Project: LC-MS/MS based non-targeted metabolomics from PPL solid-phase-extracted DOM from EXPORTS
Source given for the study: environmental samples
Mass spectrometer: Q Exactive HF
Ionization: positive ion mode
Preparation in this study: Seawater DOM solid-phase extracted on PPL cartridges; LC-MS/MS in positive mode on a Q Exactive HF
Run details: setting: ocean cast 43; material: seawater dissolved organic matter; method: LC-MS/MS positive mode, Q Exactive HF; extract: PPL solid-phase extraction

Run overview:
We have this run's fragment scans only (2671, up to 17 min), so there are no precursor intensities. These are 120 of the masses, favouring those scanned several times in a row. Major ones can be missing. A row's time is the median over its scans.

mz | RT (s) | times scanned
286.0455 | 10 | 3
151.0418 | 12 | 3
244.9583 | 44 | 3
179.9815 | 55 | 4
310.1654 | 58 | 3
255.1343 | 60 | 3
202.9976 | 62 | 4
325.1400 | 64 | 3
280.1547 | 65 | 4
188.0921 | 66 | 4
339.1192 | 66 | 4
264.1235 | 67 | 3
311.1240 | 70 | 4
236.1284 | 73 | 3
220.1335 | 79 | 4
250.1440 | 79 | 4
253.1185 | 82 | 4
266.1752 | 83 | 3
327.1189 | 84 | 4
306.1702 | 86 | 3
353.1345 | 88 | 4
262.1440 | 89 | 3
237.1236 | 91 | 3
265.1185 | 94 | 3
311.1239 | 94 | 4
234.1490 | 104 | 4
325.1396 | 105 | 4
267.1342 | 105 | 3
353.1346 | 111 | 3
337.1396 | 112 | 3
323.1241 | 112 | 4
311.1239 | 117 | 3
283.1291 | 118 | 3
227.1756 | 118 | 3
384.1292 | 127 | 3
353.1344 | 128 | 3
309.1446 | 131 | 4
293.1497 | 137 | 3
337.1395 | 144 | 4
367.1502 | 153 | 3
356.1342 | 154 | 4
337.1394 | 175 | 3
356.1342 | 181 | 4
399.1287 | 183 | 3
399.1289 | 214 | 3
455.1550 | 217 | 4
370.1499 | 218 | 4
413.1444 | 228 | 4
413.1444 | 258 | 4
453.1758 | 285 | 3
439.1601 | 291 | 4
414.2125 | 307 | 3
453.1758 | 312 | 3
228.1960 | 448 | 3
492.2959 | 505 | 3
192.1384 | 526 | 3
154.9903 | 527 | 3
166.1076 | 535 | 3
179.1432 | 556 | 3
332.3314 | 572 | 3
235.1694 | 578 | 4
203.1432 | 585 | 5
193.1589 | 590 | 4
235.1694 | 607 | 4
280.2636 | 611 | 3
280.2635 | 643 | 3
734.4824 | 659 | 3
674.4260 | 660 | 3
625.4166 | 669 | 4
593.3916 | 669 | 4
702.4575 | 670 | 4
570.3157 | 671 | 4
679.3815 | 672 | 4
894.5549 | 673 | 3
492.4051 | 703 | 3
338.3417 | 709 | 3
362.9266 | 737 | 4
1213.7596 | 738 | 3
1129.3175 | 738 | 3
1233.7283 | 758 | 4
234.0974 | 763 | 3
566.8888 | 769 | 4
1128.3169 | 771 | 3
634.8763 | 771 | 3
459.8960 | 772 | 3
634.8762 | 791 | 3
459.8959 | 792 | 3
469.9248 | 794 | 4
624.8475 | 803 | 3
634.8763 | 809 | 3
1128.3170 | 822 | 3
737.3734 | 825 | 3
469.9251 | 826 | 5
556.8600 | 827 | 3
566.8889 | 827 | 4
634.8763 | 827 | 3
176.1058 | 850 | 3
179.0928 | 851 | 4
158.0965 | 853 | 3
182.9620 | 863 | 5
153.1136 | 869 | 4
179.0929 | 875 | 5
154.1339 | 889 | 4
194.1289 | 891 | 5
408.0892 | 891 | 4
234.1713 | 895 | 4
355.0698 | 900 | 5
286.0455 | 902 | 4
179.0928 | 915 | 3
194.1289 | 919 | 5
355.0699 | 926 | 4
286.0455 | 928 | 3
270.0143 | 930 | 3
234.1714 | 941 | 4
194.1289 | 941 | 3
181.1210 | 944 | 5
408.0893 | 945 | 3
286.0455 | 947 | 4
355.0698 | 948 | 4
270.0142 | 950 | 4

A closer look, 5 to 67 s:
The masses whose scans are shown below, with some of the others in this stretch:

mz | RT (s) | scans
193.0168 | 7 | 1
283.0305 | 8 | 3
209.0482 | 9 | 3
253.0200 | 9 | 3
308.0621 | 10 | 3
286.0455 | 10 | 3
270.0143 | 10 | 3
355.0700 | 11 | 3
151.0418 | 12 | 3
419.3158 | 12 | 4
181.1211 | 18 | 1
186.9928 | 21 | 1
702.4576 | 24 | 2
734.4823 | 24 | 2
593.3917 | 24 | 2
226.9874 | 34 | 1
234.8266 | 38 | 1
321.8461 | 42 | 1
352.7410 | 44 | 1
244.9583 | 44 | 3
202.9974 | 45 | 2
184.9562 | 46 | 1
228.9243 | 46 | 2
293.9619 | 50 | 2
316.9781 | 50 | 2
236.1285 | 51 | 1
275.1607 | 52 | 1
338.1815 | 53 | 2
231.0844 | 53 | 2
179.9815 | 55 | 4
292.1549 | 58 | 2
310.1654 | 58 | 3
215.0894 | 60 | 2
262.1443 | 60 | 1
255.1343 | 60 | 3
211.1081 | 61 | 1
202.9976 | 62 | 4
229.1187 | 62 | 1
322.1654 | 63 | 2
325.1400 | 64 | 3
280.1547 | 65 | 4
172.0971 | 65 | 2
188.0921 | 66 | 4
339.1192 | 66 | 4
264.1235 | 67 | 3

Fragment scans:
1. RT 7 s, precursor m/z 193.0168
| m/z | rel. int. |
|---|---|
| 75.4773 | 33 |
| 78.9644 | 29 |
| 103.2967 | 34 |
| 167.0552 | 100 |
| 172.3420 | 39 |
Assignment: Likely siloxane background ion. This scan alone may not settle the call.

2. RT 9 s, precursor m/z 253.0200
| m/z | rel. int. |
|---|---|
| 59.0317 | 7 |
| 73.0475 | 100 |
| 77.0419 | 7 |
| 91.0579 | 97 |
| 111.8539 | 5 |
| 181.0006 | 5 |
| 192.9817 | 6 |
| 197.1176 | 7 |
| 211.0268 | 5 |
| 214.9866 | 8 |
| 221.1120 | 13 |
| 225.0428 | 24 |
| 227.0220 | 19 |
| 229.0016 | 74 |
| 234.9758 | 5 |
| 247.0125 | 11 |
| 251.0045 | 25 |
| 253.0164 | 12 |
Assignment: Reads as iron adduct ion (FeC7H17O4S+).

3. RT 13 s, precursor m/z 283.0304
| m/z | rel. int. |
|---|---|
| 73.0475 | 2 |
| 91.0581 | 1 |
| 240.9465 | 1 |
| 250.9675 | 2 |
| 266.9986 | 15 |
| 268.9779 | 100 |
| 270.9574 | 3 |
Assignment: Likely inorganic or metal-containing ion.

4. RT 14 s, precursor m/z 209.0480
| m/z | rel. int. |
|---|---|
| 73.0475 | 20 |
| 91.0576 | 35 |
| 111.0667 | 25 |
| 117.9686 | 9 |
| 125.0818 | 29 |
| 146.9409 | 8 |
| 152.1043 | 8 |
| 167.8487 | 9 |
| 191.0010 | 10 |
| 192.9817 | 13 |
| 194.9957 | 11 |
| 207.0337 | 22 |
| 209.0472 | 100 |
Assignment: Likely metal adduct ion. This scan alone may not settle the call.

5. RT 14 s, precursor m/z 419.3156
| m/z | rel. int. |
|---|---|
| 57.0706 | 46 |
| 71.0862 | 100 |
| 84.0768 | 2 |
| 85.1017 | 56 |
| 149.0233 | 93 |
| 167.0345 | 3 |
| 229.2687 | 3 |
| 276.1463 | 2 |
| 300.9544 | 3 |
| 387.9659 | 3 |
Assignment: Likely formula C26H42O4 ([M+H]+, ion C26H43O4+). Class: Benzene and substituted derivatives.
Peaks:
- 149.0233 = C8H5O3+
- 85.1017 = C6H13+
- 71.0862 = C5H11+
- 57.0706 = C4H9+

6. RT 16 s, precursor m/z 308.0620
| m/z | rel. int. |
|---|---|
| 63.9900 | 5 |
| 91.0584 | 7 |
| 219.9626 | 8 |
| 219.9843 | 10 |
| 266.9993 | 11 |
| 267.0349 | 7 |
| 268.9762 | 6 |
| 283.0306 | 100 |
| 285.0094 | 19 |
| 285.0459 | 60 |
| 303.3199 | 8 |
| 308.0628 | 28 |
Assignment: Likely metal adduct ion.

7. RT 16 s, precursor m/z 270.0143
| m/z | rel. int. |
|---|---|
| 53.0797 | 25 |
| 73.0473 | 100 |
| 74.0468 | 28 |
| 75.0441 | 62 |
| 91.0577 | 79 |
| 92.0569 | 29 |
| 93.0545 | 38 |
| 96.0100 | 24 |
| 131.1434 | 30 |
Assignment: Likely siloxane background ion. This scan alone may not settle the call.

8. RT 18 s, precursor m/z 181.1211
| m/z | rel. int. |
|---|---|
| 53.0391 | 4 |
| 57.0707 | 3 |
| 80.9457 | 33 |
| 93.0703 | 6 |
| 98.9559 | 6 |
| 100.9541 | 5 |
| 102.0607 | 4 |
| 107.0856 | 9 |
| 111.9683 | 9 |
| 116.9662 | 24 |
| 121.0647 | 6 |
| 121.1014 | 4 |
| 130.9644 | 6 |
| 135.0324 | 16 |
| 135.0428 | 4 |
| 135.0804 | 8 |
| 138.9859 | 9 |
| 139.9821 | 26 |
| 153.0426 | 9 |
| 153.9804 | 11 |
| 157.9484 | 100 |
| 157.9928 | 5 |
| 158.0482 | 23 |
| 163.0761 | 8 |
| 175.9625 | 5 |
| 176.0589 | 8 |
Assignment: Low-mass fragments fit 107.0856 C8H11+, 93.0703 C7H9+.

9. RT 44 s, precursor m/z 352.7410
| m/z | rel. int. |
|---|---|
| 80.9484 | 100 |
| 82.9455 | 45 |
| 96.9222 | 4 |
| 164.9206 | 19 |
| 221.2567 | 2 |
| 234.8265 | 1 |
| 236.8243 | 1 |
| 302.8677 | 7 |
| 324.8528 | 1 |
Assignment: Likely inorganic or metal-containing ion.

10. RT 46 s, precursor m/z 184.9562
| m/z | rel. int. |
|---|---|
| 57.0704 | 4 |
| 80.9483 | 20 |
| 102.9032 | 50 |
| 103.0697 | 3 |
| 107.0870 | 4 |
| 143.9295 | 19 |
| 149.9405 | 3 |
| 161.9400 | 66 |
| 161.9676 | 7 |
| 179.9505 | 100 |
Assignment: Likely inorganic or metal-containing ion.

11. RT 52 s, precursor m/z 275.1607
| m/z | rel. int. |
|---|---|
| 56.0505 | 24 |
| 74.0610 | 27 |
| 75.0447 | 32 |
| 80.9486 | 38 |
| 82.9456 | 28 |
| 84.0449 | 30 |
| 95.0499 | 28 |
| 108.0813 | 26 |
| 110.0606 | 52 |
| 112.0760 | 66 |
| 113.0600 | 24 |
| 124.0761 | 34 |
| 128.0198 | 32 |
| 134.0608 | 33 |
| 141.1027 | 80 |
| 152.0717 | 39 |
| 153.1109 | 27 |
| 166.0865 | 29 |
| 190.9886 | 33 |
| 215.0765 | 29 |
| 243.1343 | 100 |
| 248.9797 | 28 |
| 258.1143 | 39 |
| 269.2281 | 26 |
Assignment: Precursor loses CH4O to 243.1343. Low-mass fragments fit 141.1027 C7H13N2O+, 124.0761 C7H10NO+, 113.0600 C6H9O2+, 112.0760 C6H10NO+, 110.0606 C6H8NO+, 108.0813 C7H10N+, 95.0499 C6H7O+, 84.0449 C4H6NO+, 75.0447 C3H7O2+. Often a marker: 84.0449 (glutamate or glutamine fragment); isomers are possible. Formula candidates: C12H23N2O5+ 0.12.

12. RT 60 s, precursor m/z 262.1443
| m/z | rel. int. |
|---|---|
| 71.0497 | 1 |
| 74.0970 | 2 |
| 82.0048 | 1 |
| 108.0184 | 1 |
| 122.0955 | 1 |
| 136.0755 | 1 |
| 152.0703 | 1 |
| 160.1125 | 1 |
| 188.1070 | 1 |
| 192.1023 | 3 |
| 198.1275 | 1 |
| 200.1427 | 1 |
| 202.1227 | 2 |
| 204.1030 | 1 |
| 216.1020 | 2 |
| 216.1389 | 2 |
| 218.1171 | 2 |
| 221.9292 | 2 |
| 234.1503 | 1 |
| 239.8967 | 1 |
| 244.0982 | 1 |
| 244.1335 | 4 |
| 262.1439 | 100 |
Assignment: Ion formula C15H20NO3+; adduct and structure open.
Peaks:
- 262.1439 = C15H20NO3+ precursor
- 244.1335 = C15H18NO2+ (H2O lost)
- 234.1503 = C14H20NO2+ (CO lost)
- 216.1389 = C14H18NO+ (CH2O2 lost)
- 216.1020 = C13H14NO2+ (C2H6O lost)
- 204.1030 = C12H14NO2+ (C3H6O lost)
- 202.1227 = C13H16NO+ (C2H4O2 lost)
- 198.1275 = C14H16N+ (CH2O2 + H2O lost)
- 192.1023 = C11H14NO2+ (C4H6O lost)
- 188.1070 = C12H14NO+ (C3H6O2 lost)
- 160.1125 = C11H14N+
- 152.0703 = C8H10NO2+
- 136.0755 = C8H10NO+
- 82.0048 = C4H2O2+•
- 74.0970 = C4H12N+
- 71.0497 = C4H7O+

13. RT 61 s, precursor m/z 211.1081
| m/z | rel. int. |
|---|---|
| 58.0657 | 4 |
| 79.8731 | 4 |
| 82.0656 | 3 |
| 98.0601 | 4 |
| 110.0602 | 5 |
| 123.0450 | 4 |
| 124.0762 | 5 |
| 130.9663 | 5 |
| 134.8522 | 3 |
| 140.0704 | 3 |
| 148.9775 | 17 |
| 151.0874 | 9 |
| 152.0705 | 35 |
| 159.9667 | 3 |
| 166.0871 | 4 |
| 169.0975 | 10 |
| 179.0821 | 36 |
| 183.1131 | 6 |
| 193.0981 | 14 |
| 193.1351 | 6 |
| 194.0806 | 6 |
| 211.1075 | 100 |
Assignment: Ion formula C10H15N2O3+; adduct and structure open.
Peaks:
- 211.1075 = C10H15N2O3+ precursor
- 193.0981 = C10H13N2O2+ (H2O lost)
- 183.1131 = C9H15N2O2+ (CO lost)
- 179.0821 = C9H11N2O2+ (CH4O lost)
- 169.0975 = C8H13N2O2+ (C2H2O lost)
- 166.0871 = C9H12NO2+ (CH3NO lost)
- 152.0705 = C8H10NO2+ (C2H5NO lost)
- 151.0874 = C8H11N2O+ (C2H4O2 lost)
- 140.0704 = C7H10NO2+ (C3H5NO lost)
- 124.0762 = C7H10NO+ (C3H5NO2 lost)
- 123.0450 = C7H7O2+ (C3H8N2O lost)
- 110.0602 = C6H8NO+
- 98.0601 = C5H8NO+
- 82.0656 = C5H8N+
- 58.0657 = C3H8N+

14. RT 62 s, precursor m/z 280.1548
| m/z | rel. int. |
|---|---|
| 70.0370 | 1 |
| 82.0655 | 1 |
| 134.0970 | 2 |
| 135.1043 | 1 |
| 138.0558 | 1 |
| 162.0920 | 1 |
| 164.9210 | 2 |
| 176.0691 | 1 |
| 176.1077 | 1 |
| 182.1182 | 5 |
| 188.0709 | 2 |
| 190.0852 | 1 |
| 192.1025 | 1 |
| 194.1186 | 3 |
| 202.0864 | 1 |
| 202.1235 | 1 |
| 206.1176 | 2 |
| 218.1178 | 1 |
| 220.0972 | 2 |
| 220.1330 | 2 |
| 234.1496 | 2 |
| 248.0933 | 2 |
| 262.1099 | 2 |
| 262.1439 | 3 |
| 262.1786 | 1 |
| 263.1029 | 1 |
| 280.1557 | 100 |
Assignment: Ion formula C15H22NO4+; adduct and structure open.
Peaks:
- 280.1557 = C15H22NO4+ precursor
- 262.1439 = C15H20NO3+ (H2O lost)
- 234.1496 = C14H20NO2+ (CH2O2 lost)
- 220.1330 = C13H18NO2+ (C2H4O2 lost)
- 220.0972 = C12H14NO3+ (C3H8O lost)
- 218.1178 = C13H16NO2+ (C2H6O2 lost)
- 206.1176 = C12H16NO2+ (C3H6O2 lost)
- 202.1235 = C13H16NO+ (C2H6O3 lost)
- 202.0864 = C12H12NO2+
- 194.1186 = C11H16NO2+ (C4H6O2 lost)
- 192.1025 = C11H14NO2+ (C4H8O2 lost)
- 182.1182 = C10H16NO2+ (C5H6O2 lost)
- 176.1077 = C11H14NO+
- 162.0920 = C10H12NO+
- 138.0558 = C7H8NO2+
- 135.1043 = C9H13N+•
- 134.0970 = C9H12N+
- 82.0655 = C5H8N+

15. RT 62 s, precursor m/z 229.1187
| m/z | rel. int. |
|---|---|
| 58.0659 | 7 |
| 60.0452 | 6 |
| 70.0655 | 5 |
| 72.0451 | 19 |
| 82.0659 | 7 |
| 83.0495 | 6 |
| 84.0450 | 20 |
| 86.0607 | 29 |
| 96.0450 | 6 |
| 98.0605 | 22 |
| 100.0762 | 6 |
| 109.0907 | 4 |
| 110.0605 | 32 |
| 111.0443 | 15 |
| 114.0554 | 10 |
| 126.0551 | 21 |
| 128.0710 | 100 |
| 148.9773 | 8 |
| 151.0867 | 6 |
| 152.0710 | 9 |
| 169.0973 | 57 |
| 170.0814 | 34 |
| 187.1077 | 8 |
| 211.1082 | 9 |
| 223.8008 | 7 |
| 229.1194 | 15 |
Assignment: Ion formula C10H17N2O4+; adduct and structure open.
Chance of each structure for C10H18N2O5 [M+H-H2O]+:
- 7% CC(=O)NC1C(O)OC(C)C(O)C1NC(C)=O
- 5% 2,4-diacetamido-2,4,6-trideoxy-altrose, CC(=O)NC1C(C)OC(O)C(NC(C)=O)C1O
- 88% not listed
Peaks:
- 229.1194 = C10H17N2O4+ precursor
- 211.1082 = C10H15N2O3+ (H2O lost)
- 187.1077 = C8H15N2O3+ (C2H2O lost)
- 170.0814 = C8H12NO3+ (C2H5NO lost)
- 169.0973 = C8H13N2O2+ (C2H4O2 lost)
- 152.0710 = C8H10NO2+ (C2H7NO2 lost)
- 151.0867 = C8H11N2O+ (C2H6O3 lost)
- 128.0710 = C6H10NO2+
- 126.0551 = C6H8NO2+
- 114.0554 = C5H8NO2+
- 111.0443 = C6H7O2+
- 110.0605 = C6H8NO+
- 100.0762 = C5H10NO+
- 98.0605 = C5H8NO+
- 96.0450 = C5H6NO+
- 86.0607 = C4H8NO+
- 84.0450 = C4H6NO+
- 83.0495 = C5H7O+
- 82.0659 = C5H8N+
- 72.0451 = C3H6NO+
- 70.0655 = C4H8N+
- 60.0452 = C2H6NO+
- 58.0659 = C3H8N+

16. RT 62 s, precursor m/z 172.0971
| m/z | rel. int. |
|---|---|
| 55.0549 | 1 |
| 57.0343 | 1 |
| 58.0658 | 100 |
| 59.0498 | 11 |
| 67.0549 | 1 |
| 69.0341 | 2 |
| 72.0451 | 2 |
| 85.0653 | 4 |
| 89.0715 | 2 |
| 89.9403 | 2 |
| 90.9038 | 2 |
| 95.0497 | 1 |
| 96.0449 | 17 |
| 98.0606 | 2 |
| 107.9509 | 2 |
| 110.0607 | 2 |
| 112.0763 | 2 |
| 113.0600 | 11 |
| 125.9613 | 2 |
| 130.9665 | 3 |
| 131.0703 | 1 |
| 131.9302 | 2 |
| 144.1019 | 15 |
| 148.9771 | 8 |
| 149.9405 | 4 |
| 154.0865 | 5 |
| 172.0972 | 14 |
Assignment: Ion formula C8H14NO3+; adduct and structure open.
Peaks:
- 172.0972 = C8H14NO3+ precursor
- 154.0865 = C8H12NO2+ (H2O lost)
- 144.1019 = C7H14NO2+ (CO lost)
- 113.0600 = C6H9O2+ (C2H5NO lost)
- 96.0449 = C5H6NO+ (C3H8O2 lost)
- 59.0498 = C3H7O+
- 58.0658 = C3H8N+

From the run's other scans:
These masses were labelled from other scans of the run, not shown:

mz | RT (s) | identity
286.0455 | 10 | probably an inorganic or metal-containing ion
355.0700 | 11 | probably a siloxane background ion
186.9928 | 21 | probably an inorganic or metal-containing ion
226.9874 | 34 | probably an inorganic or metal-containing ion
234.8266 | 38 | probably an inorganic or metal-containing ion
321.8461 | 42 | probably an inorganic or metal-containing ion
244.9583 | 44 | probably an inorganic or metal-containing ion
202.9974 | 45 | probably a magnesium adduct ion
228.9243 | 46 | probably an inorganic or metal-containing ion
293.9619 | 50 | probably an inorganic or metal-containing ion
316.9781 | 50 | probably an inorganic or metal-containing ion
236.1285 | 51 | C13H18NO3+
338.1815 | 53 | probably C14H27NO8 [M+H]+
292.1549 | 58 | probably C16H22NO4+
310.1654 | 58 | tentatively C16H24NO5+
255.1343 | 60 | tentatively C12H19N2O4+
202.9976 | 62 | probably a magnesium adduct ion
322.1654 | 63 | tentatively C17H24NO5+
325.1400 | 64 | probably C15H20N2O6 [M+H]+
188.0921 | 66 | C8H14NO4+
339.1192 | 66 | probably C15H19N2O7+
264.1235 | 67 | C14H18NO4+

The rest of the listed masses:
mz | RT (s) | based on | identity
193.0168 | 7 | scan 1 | probably a siloxane background ion
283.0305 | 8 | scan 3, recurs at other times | probably an inorganic or metal-containing ion (perhaps background, or a peak's tail)
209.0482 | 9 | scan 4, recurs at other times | probably a metal adduct ion (perhaps background, or a peak's tail)
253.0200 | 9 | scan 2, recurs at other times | probably an iron adduct ion (perhaps background, or a peak's tail)
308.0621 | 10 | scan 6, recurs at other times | probably a metal adduct ion (perhaps background, or a peak's tail)
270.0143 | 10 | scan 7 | probably a siloxane background ion
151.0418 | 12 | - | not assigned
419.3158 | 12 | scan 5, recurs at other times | probably C26H42O4 [M+H]+ (perhaps background, or a peak's tail)
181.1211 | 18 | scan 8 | not assigned
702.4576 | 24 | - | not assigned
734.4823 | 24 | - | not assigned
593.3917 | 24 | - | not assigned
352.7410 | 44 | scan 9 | probably an inorganic or metal-containing ion
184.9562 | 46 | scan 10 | probably an inorganic or metal-containing ion
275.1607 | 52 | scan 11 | not assigned
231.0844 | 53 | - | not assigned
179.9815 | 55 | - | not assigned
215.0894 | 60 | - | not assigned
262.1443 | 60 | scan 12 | C15H20NO3+
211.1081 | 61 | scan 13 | C10H15N2O3+
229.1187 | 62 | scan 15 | C10H17N2O4+
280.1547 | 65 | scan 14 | C15H22NO4+
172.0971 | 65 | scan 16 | C8H14NO3+